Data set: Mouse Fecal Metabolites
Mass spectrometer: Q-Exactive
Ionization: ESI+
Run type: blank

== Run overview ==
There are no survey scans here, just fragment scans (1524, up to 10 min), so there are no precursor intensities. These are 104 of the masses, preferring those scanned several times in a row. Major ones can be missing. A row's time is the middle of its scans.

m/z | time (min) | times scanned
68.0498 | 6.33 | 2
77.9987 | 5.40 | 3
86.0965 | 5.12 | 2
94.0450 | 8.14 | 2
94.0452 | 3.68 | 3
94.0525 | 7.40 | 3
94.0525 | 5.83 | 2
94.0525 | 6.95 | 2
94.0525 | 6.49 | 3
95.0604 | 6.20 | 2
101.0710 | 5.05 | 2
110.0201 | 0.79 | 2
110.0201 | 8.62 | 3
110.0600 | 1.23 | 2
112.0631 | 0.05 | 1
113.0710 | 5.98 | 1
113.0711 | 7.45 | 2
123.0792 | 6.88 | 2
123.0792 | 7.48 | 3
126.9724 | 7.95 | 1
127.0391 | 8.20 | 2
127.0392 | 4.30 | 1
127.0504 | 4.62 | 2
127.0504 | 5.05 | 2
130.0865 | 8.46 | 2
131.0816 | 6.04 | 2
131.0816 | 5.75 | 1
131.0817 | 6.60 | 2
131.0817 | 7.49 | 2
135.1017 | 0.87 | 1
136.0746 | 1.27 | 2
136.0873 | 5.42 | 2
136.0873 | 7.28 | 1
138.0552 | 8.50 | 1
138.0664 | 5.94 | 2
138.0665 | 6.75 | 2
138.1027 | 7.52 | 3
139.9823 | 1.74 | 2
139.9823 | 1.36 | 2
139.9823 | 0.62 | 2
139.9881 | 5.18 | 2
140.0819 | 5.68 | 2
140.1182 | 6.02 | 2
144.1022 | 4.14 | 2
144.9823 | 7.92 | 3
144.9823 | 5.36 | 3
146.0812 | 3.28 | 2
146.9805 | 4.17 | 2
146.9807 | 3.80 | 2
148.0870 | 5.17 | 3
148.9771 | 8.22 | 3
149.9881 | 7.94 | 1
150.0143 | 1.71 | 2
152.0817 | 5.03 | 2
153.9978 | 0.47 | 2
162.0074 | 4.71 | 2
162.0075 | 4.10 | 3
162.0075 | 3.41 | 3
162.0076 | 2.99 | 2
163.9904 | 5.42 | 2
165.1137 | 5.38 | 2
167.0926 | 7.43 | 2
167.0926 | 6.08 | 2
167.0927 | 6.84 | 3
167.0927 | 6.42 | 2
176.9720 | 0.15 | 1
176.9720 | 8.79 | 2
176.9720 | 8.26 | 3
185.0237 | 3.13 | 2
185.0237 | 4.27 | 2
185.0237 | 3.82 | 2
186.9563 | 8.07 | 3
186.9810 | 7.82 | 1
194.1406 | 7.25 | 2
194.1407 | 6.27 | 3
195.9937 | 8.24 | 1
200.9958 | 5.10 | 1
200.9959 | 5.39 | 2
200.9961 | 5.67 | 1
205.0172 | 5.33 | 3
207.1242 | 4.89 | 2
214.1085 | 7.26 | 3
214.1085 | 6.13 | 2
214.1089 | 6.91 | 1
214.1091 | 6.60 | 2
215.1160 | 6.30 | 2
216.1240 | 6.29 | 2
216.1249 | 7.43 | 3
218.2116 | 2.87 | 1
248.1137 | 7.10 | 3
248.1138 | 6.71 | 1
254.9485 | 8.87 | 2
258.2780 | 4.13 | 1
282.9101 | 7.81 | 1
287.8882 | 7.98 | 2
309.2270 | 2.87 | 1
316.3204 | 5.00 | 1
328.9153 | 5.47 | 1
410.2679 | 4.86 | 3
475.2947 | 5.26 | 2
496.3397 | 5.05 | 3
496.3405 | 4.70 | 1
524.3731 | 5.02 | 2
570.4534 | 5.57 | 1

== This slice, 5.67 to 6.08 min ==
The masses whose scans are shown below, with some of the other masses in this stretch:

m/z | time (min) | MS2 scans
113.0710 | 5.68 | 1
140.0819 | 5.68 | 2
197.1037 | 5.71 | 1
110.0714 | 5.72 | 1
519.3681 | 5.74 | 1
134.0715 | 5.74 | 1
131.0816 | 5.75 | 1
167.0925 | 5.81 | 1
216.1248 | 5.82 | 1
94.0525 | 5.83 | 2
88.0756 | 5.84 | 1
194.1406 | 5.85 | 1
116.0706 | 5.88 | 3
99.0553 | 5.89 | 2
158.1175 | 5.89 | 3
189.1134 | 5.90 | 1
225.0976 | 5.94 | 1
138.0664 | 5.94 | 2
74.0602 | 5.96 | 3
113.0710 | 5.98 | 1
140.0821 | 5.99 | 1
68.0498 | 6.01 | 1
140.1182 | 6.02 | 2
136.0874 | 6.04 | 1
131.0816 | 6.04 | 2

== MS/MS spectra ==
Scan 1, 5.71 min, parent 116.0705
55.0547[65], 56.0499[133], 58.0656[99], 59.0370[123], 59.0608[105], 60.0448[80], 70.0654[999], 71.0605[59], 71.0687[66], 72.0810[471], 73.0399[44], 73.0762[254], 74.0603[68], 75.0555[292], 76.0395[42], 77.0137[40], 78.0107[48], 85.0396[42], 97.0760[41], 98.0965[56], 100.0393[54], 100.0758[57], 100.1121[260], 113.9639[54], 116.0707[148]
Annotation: Likely Proline, O=C(O)C1CCCN1 (C5H9NO2, [M+H]+). (p = 0.71).
Possible structures for C5H9NO2 [M+H]+ (probability):
- Proline, O=C(O)C1CCCN1: 71%
- 2-(prop-1-enylamino)acetic acid, CC=CNCC(=O)O: 5%
- none of these: 24%
Peaks:
- m/z 116.0707 precursor
- m/z 100.0393 C4H6NO2+
- m/z 76.0395 C2H6NO2+
- m/z 74.0603 C3H8NO+
- m/z 72.0810 C4H10N+
- m/z 70.0654 C4H8N+ pyrrolinium (proline/pyrrolidine immonium)
- m/z 60.0448 C2H6NO+
- m/z 58.0656 C3H8N+
- m/z 56.0499 C3H6N+
- m/z 55.0547 C4H7+

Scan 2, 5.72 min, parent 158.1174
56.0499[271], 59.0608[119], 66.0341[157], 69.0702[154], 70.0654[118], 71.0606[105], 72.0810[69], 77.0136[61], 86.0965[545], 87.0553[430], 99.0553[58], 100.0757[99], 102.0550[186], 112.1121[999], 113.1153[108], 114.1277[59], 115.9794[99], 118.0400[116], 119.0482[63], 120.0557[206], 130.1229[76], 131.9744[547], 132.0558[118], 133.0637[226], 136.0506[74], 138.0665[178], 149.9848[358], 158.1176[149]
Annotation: The ion is C8H16NO2+.

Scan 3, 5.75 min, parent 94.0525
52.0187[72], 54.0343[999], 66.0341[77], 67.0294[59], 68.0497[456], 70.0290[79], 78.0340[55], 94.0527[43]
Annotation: By mass alone: 67.0294 C3H3N2+, 54.0343 C3H4N+, 52.0187 C3H2N+. No confident formula. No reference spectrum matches.

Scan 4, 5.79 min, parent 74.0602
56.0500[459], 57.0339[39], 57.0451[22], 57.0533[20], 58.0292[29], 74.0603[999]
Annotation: Likely formula C3H7NO ([M+H]+, ion C3H8NO+). (p = 0.96).
Possible structures for C3H7NO [M+H]+ (probability):
- Aminoacetone, CC(=O)CN: 42%
- Acetone oxime, CC(C)=NO: 6%
- N-Methylacetamide, CNC(C)=O: 3%
- 3-Aminopropanal, NCCC=O: 3%
- none of these: 46%
Peaks:
- m/z 74.0603 precursor
- m/z 58.0292 C2H4NO+
- m/z 57.0339 C3H5O+
- m/z 56.0500 C3H6N+

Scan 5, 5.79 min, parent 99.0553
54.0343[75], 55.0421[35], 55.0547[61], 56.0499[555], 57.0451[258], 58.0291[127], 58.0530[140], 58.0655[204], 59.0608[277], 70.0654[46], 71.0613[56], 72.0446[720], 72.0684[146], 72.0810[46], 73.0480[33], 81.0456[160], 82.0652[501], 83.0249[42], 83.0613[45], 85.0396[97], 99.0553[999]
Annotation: Likely formula C4H6N2O ([M+H]+, ion C4H7N2O+). (p = 0.90).
Peaks:
- m/z 99.0553 precursor
- m/z 85.0396 C3H5N2O+
- m/z 83.0249 C3H3N2O+
- m/z 81.0456 C4H5N2+
- m/z 72.0446 C3H6NO+
- m/z 71.0613 C3H7N2+
- m/z 58.0291 C2H4NO+
- m/z 57.0451 C2H5N2+
- m/z 56.0499 C3H6N+
- m/z 54.0343 C3H4N+

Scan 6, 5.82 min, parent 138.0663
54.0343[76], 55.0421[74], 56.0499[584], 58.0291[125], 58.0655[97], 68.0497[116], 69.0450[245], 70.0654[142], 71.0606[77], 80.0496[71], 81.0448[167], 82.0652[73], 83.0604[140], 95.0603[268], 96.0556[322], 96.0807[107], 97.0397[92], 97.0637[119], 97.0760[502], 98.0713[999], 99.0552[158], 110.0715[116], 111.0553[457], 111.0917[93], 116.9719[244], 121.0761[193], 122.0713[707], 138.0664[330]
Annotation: Tentative composition C6H8N3O+. (p = 0.74).
Peaks:
- m/z 138.0664 precursor
- m/z 111.0553 C5H7N2O+
- m/z 110.0715 C5H8N3+
- m/z 99.0552 C4H7N2O+
- m/z 97.0397 C4H5N2O+
- m/z 96.0556 C4H6N3+
- m/z 95.0603 C5H7N2+
- m/z 83.0604 C4H7N2+
- m/z 82.0652 C5H8N+
- m/z 81.0448 C4H5N2+
- m/z 80.0496 C5H6N+
- m/z 71.0606 C3H7N2+
- m/z 70.0654 C4H8N+
- m/z 69.0450 C3H5N2+
- m/z 68.0497 C4H6N+
- m/z 58.0291 C2H4NO+
- m/z 56.0499 C3H6N+
- m/z 54.0343 C3H4N+

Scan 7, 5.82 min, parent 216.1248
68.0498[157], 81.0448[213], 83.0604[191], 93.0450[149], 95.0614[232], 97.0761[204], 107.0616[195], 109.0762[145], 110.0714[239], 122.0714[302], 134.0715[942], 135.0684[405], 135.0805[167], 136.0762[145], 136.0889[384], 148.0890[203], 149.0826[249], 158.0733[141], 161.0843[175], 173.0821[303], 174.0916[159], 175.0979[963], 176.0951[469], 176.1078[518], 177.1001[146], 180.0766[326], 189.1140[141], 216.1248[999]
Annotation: The ion is C11H14N5+. A better scan would help confirm this. (p = 0.97).
Peaks:
- m/z 216.1248 precursor
- m/z 189.1140 C10H13N4+
- m/z 176.0951 C8H10N5+
- m/z 175.0979 C9H11N4+
- m/z 173.0821 C9H9N4+
- m/z 161.0843 C8H9N4+
- m/z 158.0733 C9H8N3+
- m/z 149.0826 C7H9N4+
- m/z 148.0890 C8H10N3+
- m/z 136.0889 C7H10N3+
- m/z 135.0684 C6H7N4+
- m/z 134.0715 C7H8N3+
- m/z 122.0714 C6H8N3+
- m/z 110.0714 C5H8N3+
- m/z 109.0762 C6H9N2+
- m/z 107.0616 C6H7N2+
- m/z 97.0761 C5H9N2+
- m/z 95.0614 C5H7N2+
- m/z 93.0450 C5H5N2+
- m/z 83.0604 C4H7N2+
- m/z 81.0448 C4H5N2+
- m/z 68.0498 C4H6N+

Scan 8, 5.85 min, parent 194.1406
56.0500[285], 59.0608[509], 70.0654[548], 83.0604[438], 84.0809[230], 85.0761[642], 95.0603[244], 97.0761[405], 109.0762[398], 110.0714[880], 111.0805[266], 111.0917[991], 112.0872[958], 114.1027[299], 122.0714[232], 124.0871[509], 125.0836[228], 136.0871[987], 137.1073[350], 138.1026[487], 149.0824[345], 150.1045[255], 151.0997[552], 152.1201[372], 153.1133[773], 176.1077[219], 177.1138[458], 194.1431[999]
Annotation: Mass differences fit NH3 to 177.1138, C2H7N to 149.0824. Formula candidates: C9H16N5+, score 0.87. If right, neutral C9H15N5, [M+H]+. Under C9H16N5+: fragments: 153.1133 C7H13N4+, 152.1201 C8H14N3+, 151.0997 C7H11N4+, 150.1045 C8H12N3+, 149.0824 C7H9N4+, 138.1026 C7H12N3+, 137.1073 C8H13N2+, 136.0871 C7H10N3+, 125.0836 C5H9N4+, 124.0871 C6H10N3+, 122.0714 C6H8N3+, 114.1027 C5H12N3+, 112.0872 C5H10N3+, 111.0917 C6H11N2+, 110.0714 C5H8N3+, 109.0762 C6H9N2+, 97.0761 C5H9N2+, 95.0603 C5H7N2+, 85.0761 C4H9N2+, 84.0809 C5H10N+, 83.0604 C4H7N2+, 70.0654 C4H8N+, 59.0608 C2H7N2+, 56.0500 C3H6N+. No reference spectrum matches.

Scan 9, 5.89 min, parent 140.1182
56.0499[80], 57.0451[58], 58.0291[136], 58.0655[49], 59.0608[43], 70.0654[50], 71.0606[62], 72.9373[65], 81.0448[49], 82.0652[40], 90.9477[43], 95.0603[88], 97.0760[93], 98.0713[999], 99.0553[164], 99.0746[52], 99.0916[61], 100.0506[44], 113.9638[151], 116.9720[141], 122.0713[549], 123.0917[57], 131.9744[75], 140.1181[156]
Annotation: Likely formula C7H13N3 ([M+H]+, ion C7H14N3+).

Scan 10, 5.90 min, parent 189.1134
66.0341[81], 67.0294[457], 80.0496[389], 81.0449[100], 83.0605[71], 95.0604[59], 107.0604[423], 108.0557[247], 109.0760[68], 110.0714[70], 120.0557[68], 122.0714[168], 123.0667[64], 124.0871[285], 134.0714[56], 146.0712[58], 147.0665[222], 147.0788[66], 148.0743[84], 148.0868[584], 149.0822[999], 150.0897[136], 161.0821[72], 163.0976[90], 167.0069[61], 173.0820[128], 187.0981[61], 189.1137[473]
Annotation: Tentative composition C10H13N4+. (p = 0.69).
Peaks:
- m/z 189.1137 precursor
- m/z 173.0820 C9H9N4+
- m/z 163.0976 C8H11N4+
- m/z 161.0821 C8H9N4+
- m/z 149.0822 C7H9N4+
- m/z 148.0868 C8H10N3+
- m/z 147.0665 C7H7N4+
- m/z 146.0712 C8H8N3+
- m/z 134.0714 C7H8N3+
- m/z 124.0871 C6H10N3+
- m/z 123.0667 C5H7N4+
- m/z 122.0714 C6H8N3+
- m/z 120.0557 C6H6N3+
- m/z 110.0714 C5H8N3+
- m/z 109.0760 C6H9N2+
- m/z 108.0557 C5H6N3+
- m/z 107.0604 C6H7N2+
- m/z 95.0604 C5H7N2+
- m/z 83.0605 C4H7N2+
- m/z 81.0449 C4H5N2+
- m/z 80.0496 C5H6N+
- m/z 67.0294 C3H3N2+
- m/z 66.0341 C4H4N+

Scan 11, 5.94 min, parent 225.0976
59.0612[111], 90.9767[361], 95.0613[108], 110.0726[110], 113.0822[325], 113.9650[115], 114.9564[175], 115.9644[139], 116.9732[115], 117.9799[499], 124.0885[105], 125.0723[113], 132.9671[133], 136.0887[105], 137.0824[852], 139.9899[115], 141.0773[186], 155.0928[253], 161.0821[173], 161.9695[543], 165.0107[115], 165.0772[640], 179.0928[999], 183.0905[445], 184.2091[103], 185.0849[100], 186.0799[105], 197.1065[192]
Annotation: Tentative composition C9H13N4O3+. A better scan would help confirm this. (p = 0.72).
Peaks:
- m/z 179.0928 C8H11N4O+
- m/z 165.0772 C7H9N4O+
- m/z 161.0821 C8H9N4+
- m/z 155.0928 C6H11N4O+
- m/z 141.0773 C5H9N4O+
- m/z 137.0824 C6H9N4+
- m/z 136.0887 C7H10N3+
- m/z 125.0723 C6H9N2O+
- m/z 113.0822 C4H9N4+
- m/z 95.0613 C5H7N2+
- m/z 59.0612 C2H7N2+

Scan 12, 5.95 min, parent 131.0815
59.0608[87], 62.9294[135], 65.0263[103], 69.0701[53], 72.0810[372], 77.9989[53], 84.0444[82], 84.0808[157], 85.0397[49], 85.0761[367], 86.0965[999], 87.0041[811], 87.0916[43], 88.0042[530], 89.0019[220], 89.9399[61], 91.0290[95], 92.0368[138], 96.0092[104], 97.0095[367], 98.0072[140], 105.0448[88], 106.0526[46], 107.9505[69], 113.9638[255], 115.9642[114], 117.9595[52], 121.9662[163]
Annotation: Tentative composition C5H11N2O2+. Some main peaks are unassigned, so the spectrum may be mixed.

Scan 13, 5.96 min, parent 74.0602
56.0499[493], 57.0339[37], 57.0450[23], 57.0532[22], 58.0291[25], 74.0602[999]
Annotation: Likely formula C3H7NO ([M+H]+, ion C3H8NO+). (p = 0.96).
Possible structures for C3H7NO [M+H]+ (probability):
- Aminoacetone, CC(=O)CN: 42%
- Acetone oxime, CC(C)=NO: 6%
- N-Methylacetamide, CNC(C)=O: 3%
- 3-Aminopropanal, NCCC=O: 3%
- none of these: 46%
Peaks:
- m/z 74.0602 precursor
- m/z 58.0291 C2H4NO+
- m/z 57.0339 C3H5O+
- m/z 56.0499 C3H6N+

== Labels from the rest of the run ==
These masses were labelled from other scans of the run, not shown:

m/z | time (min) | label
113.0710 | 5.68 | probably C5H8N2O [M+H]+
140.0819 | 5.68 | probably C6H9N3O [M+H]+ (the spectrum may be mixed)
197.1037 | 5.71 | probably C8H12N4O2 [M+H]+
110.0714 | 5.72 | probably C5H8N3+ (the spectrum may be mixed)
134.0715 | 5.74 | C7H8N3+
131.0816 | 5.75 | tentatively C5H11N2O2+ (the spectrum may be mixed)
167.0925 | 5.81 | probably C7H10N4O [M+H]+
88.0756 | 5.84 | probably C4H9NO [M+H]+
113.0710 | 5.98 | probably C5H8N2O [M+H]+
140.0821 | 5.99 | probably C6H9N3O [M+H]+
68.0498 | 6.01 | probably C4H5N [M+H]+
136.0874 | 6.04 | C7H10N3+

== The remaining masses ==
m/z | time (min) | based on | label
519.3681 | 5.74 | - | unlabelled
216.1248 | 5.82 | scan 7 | probably C11H14N5+
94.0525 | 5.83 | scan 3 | unlabelled
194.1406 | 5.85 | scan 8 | unlabelled
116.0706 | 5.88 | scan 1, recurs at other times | likely Proline, C5H9NO2 [M+H]+ (perhaps background, or a peak's tail)
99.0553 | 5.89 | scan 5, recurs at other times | probably C4H6N2O [M+H]+ (perhaps background, or a peak's tail)
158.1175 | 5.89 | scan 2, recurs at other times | probably C8H16NO2+ (perhaps background, or a peak's tail)
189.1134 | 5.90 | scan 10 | tentatively C10H13N4+
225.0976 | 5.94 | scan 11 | tentatively C9H13N4O3+
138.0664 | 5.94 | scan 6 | tentatively C6H8N3O+
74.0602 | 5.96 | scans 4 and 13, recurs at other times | probably C3H7NO [M+H]+ (perhaps background, or a peak's tail)
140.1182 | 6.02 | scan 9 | probably C7H13N3 [M+H]+
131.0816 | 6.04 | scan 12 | tentatively C5H11N2O2+ (the spectrum may be mixed)